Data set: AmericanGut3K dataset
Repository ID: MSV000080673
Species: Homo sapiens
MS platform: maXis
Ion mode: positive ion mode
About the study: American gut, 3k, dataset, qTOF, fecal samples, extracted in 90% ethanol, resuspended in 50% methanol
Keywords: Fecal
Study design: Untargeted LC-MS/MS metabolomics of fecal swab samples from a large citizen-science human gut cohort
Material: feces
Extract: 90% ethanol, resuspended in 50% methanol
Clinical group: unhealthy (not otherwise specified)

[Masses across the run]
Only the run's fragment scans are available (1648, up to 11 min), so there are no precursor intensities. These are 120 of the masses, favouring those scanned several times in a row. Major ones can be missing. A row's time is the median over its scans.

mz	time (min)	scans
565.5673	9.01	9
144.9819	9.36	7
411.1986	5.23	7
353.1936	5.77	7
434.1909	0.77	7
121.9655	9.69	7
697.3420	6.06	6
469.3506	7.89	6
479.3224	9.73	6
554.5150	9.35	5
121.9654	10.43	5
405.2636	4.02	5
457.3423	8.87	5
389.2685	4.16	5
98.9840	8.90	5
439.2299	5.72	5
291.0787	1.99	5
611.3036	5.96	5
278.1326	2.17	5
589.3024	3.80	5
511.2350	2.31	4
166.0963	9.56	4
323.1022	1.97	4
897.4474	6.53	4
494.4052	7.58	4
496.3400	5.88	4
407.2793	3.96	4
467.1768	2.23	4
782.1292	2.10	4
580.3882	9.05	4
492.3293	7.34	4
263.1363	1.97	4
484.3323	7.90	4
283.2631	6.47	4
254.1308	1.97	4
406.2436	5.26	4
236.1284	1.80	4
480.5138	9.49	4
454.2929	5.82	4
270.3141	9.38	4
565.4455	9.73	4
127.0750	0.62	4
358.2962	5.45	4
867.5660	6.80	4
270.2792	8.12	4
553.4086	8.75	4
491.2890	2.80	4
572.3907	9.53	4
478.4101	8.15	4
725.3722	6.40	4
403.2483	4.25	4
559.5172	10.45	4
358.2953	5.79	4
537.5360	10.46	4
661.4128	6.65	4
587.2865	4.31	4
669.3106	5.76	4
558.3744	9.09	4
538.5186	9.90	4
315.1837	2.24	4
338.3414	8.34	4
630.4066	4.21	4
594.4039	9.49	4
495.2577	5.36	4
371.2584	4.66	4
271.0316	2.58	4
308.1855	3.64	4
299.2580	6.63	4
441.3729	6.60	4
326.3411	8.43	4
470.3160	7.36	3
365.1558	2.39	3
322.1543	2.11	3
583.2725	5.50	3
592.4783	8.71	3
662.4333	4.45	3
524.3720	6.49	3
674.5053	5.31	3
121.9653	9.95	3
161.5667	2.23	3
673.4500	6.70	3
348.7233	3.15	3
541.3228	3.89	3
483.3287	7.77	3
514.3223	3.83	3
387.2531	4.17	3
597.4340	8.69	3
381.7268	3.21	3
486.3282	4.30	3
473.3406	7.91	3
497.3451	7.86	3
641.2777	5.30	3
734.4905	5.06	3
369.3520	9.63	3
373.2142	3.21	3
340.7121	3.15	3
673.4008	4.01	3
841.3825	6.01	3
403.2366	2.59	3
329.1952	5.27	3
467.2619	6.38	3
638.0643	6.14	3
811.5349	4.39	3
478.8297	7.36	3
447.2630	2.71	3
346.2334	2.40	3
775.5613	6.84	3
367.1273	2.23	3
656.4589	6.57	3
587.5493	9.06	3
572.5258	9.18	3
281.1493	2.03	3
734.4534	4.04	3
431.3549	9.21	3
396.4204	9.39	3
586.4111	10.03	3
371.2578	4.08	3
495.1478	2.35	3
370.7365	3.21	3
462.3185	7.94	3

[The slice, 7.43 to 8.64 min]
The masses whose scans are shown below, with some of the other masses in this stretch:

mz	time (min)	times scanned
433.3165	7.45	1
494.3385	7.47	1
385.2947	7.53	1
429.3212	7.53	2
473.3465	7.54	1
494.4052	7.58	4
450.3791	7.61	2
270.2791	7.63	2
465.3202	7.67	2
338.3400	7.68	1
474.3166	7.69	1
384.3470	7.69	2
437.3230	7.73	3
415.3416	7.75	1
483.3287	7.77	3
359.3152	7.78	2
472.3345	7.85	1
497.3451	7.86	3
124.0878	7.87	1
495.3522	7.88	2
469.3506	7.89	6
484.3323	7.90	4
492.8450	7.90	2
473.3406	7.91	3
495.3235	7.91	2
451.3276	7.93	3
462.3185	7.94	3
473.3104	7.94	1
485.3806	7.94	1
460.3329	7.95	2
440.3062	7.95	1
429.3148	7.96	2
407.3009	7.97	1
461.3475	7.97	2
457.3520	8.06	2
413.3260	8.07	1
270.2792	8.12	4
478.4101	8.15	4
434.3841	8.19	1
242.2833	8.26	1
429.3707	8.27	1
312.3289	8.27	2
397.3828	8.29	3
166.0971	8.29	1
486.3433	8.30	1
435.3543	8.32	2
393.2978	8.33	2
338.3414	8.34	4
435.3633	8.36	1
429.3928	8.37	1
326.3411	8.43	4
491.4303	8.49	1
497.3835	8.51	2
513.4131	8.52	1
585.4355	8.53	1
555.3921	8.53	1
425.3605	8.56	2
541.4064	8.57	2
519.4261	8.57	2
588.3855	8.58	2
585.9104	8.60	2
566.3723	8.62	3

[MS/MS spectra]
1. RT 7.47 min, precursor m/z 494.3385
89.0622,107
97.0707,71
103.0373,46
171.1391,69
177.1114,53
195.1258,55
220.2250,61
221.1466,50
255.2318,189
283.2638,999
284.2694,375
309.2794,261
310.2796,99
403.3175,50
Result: Tentative formulas, best first: C28H49NO4P+, score 0.43. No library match.

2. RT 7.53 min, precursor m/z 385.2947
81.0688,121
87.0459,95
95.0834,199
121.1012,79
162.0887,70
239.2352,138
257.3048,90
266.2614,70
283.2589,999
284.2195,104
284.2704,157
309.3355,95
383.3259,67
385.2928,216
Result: Mass differences fit C6H10O4 to 239.2352. Tentative composition C22H41O5+. This ion alone may not settle the call. Much of the strong signal is not assigned to this ion.

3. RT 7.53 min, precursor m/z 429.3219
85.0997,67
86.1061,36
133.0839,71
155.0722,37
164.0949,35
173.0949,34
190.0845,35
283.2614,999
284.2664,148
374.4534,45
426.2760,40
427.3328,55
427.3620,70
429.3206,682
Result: Tentative composition C24H45O6+. (p = 0.60)

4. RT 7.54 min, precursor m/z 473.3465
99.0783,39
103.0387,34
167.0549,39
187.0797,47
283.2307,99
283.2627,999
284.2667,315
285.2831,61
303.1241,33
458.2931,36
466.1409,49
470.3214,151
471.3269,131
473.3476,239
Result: Tentative composition C26H49O7+. This scan alone may not settle the call. (p = 0.77).
Candidates for C26H48O7 [M+H]+, with the chance of each:
  6-[2-(2-hexadecanoyloxyethoxy)ethoxy]-6-oxohexanoic acid, CCCCCCCCCCCCCCCC(=O)OCCOCCOC(=O)CCCCC(=O)O (in silico), p=0.06
  bkos#36, CC1OC(OCCCCCCCCCCCCCCCCCC(=O)CC(=O)O)C(O)CC1O, p=0.04
  none of these, p=0.90

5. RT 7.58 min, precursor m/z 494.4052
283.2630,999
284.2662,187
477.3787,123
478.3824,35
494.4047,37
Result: Mass differences fit NH3 to 477.3787. Ion formula C26H56NO7+; adduct and structure open. Much of the strong signal is not assigned to this ion.

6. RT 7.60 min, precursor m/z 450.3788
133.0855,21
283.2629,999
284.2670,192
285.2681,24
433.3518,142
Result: Mass differences fit NH3 to 433.3518. Ion formula C24H52NO6+; adduct and structure open. Much of the strong signal is not assigned to this ion.

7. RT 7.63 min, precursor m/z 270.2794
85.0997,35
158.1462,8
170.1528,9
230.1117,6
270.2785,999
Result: Tentative composition C17H36NO+. This scan alone may not settle the call.

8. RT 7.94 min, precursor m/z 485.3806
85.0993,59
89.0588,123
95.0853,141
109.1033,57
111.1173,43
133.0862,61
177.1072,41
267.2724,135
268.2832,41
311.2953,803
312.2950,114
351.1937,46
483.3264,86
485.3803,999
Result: Tentative composition C28H53O6+. This scan alone may not settle the call. (p = 0.77).
Candidates for C28H52O6 [M+H]+, with the chance of each:
  C=C(C)C(=O)OCCOCCOCCOC(=O)CCCCCCCCCCCCCCCCC, p=0.20
  none of these, p=0.80

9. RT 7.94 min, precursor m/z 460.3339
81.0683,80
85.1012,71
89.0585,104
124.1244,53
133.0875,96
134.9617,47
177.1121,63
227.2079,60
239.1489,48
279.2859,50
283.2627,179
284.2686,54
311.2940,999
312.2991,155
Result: Small ions: 89.0585 C4H9O2+, 85.1012 C6H13+. No formula scored well. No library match.

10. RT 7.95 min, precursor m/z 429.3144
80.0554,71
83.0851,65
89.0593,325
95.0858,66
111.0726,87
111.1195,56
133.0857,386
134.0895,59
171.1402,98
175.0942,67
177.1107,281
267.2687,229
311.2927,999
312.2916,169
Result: Small ions: 95.0858 C7H11+, 89.0593 C4H9O2+, 83.0851 C6H11+. Commonly read as 89.0593 (polyethylene glycol unit), though other structures fit. No formula scored well. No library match.

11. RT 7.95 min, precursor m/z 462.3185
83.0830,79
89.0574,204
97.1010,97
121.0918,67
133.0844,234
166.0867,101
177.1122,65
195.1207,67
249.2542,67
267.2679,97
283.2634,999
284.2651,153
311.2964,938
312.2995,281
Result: Tentative composition C27H44NO5+. This scan alone may not settle the call.

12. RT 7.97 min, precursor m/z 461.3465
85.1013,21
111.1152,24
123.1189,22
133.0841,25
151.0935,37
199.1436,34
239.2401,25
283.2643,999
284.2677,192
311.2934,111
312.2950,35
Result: Tentative formulas, best first: C25H49O7+, score 0.14. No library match.

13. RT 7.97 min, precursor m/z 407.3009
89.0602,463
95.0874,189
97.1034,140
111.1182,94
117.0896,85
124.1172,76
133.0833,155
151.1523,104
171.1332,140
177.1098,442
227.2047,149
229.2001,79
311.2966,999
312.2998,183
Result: Tentative composition C21H43O7+. This scan alone may not settle the call.

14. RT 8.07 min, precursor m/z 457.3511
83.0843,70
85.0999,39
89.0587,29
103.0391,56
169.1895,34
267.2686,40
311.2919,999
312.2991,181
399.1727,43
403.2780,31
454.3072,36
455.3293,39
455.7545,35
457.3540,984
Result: Mass differences fit C6H10O4 to 311.2919. Tentative composition C26H49O6+. (p = 0.61).
Candidates for C26H48O6 [M+H]+, with the chance of each:
  6-(2-octadecanoyloxyethoxy)-6-oxohexanoic acid, CCCCCCCCCCCCCCCCCC(=O)OCCOC(=O)CCCCC(=O)O, p=0.46
  none of these, p=0.54

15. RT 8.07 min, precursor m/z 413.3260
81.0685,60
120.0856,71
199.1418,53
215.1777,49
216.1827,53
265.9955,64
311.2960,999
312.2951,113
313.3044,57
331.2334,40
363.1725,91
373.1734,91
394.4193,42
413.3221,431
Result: Tentative composition C24H45O5+. This ion alone may not settle the call.

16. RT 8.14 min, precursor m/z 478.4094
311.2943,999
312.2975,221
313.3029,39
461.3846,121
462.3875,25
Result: Ion formula C26H56NO6+; adduct and structure open. Much of the strong signal is not assigned to this ion.

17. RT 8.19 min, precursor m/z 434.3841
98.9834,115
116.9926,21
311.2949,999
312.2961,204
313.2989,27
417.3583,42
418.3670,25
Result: Ion formula C24H52NO5+; adduct and structure open. Much of the strong signal is not assigned to this ion.

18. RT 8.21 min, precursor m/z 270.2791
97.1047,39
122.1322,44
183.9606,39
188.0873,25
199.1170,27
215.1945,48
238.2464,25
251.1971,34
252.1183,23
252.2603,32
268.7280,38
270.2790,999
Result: Ion formula C17H36NO+; adduct and structure open. This scan alone may not settle the call.

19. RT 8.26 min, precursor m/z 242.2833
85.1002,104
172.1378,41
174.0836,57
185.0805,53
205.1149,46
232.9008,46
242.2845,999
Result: Ion formula C16H36N+; adduct and structure open.

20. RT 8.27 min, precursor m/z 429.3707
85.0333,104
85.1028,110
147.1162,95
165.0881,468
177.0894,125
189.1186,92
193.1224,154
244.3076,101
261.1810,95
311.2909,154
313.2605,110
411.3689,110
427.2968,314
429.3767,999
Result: Small ions: 147.1162 C11H15+. No formula scored well. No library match.

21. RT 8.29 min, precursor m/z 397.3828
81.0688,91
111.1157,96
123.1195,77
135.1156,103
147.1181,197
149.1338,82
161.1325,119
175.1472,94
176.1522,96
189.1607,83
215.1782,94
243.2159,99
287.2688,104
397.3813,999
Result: Tentative composition C29H49+.

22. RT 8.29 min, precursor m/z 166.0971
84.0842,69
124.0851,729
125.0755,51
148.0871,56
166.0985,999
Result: Tentative composition C8H12N3O+. This scan alone may not settle the call.

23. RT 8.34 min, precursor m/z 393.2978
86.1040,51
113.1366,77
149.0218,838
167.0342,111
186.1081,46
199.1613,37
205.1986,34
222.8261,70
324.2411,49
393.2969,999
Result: Ion formula C22H42NaO4+; adduct and structure open. This scan alone may not settle the call.

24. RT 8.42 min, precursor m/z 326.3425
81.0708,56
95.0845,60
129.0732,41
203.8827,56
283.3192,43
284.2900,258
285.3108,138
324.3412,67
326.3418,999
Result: Tentative composition C21H44NO+. This scan alone may not settle the call.

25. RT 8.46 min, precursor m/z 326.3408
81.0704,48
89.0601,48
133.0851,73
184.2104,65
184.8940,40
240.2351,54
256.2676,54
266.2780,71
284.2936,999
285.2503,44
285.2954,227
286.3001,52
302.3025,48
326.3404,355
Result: Mass differences fit C3H6 to 284.2936. Ion formula C21H44NO+; adduct and structure open. This scan alone may not settle the call. (p = 0.91).
Candidates for C21H43NO [M+H]+, with the chance of each:
  N-propan-2-yloctadecanamide, CCCCCCCCCCCCCCCCCC(=O)NC(C)C, p=0.10
  16-methyl-N-propan-2-ylheptadecanamide, CC(C)CCCCCCCCCCCCCCC(=O)NC(C)C, p=0.05
  none of these, p=0.85

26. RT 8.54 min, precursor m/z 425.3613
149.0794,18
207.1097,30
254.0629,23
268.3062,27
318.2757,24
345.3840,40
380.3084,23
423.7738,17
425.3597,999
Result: Tentative composition C26H49O4+. This scan alone may not settle the call.

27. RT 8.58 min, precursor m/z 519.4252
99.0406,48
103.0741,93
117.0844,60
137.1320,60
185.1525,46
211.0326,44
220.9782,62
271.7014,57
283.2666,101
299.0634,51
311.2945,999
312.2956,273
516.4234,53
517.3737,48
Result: Peaks explained: 311.2945 C20H39O2+, 137.1320 C10H17+. Tentative composition C29H59O7+. (p = 0.60).
Candidates for C29H58O7 [M+H]+, with the chance of each:
  CCCCCCCCCCCCCCCCCC(=O)OCCOCCOCCOCCOCCOC, p=0.14
  none of these, p=0.86

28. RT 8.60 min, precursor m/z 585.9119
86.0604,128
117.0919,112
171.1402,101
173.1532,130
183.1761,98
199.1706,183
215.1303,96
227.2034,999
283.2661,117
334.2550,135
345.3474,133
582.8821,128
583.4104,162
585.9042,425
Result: Small ions: 86.0604 C4H8NO+. No formula scored well. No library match.

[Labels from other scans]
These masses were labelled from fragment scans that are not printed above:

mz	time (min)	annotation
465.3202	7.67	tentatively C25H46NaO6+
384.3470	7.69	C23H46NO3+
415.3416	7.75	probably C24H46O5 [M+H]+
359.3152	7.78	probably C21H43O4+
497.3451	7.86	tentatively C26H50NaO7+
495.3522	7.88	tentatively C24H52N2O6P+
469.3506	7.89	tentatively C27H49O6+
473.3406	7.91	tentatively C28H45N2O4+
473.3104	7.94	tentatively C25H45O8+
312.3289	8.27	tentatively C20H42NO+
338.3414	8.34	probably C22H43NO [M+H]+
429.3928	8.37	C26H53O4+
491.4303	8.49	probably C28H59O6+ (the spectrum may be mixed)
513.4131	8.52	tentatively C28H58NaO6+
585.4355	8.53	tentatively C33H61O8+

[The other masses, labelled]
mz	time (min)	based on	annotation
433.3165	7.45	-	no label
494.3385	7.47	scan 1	no label
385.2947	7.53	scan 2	tentatively C22H41O5+ (the spectrum may be mixed)
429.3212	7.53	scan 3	tentatively C24H45O6+
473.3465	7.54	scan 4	tentatively C26H49O7+
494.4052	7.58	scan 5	probably C26H56NO7+ (the spectrum may be mixed)
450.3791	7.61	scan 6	probably C24H52NO6+ (the spectrum may be mixed)
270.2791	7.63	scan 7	tentatively C17H36NO+
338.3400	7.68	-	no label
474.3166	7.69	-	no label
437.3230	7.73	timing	probably [M+Na]+ of the molecule that gives 415.3416 (C24H46O5)
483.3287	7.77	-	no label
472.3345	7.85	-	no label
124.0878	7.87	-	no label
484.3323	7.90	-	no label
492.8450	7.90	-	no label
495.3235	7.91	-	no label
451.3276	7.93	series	likely an ethoxylated polymer, one of a series with steps of C2H4O
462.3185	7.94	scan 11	tentatively C27H44NO5+
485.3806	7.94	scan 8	tentatively C28H53O6+
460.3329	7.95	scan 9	no label
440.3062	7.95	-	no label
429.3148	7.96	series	likely an ethoxylated polymer, one of a series with steps of C2H4O
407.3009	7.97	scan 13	tentatively C21H43O7+, in a PEG-type series, so probably a contaminant
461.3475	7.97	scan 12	no label
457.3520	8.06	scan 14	tentatively C26H49O6+
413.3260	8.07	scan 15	tentatively C24H45O5+
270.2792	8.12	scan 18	probably C17H36NO+
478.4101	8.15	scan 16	probably C26H56NO6+ (the spectrum may be mixed)
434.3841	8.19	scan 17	probably C24H52NO5+ (the spectrum may be mixed)
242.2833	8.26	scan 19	probably C16H36N+
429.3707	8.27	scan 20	no label
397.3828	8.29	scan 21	tentatively C29H49+
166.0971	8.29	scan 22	tentatively C8H12N3O+
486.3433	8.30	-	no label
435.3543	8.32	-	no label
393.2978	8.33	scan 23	probably C22H42NaO4+
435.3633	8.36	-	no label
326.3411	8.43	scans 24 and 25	tentatively C21H44NO+
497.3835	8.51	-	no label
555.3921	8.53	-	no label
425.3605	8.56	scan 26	tentatively C26H49O4+
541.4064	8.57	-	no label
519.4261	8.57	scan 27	tentatively C29H59O7+
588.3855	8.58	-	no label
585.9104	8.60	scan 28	no label
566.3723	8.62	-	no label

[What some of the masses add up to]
- At 7.75 min, 2 masses probably come from one molecule, C24H46O5: 415.3416 [M+H]+ and 437.3230 [M+Na]+.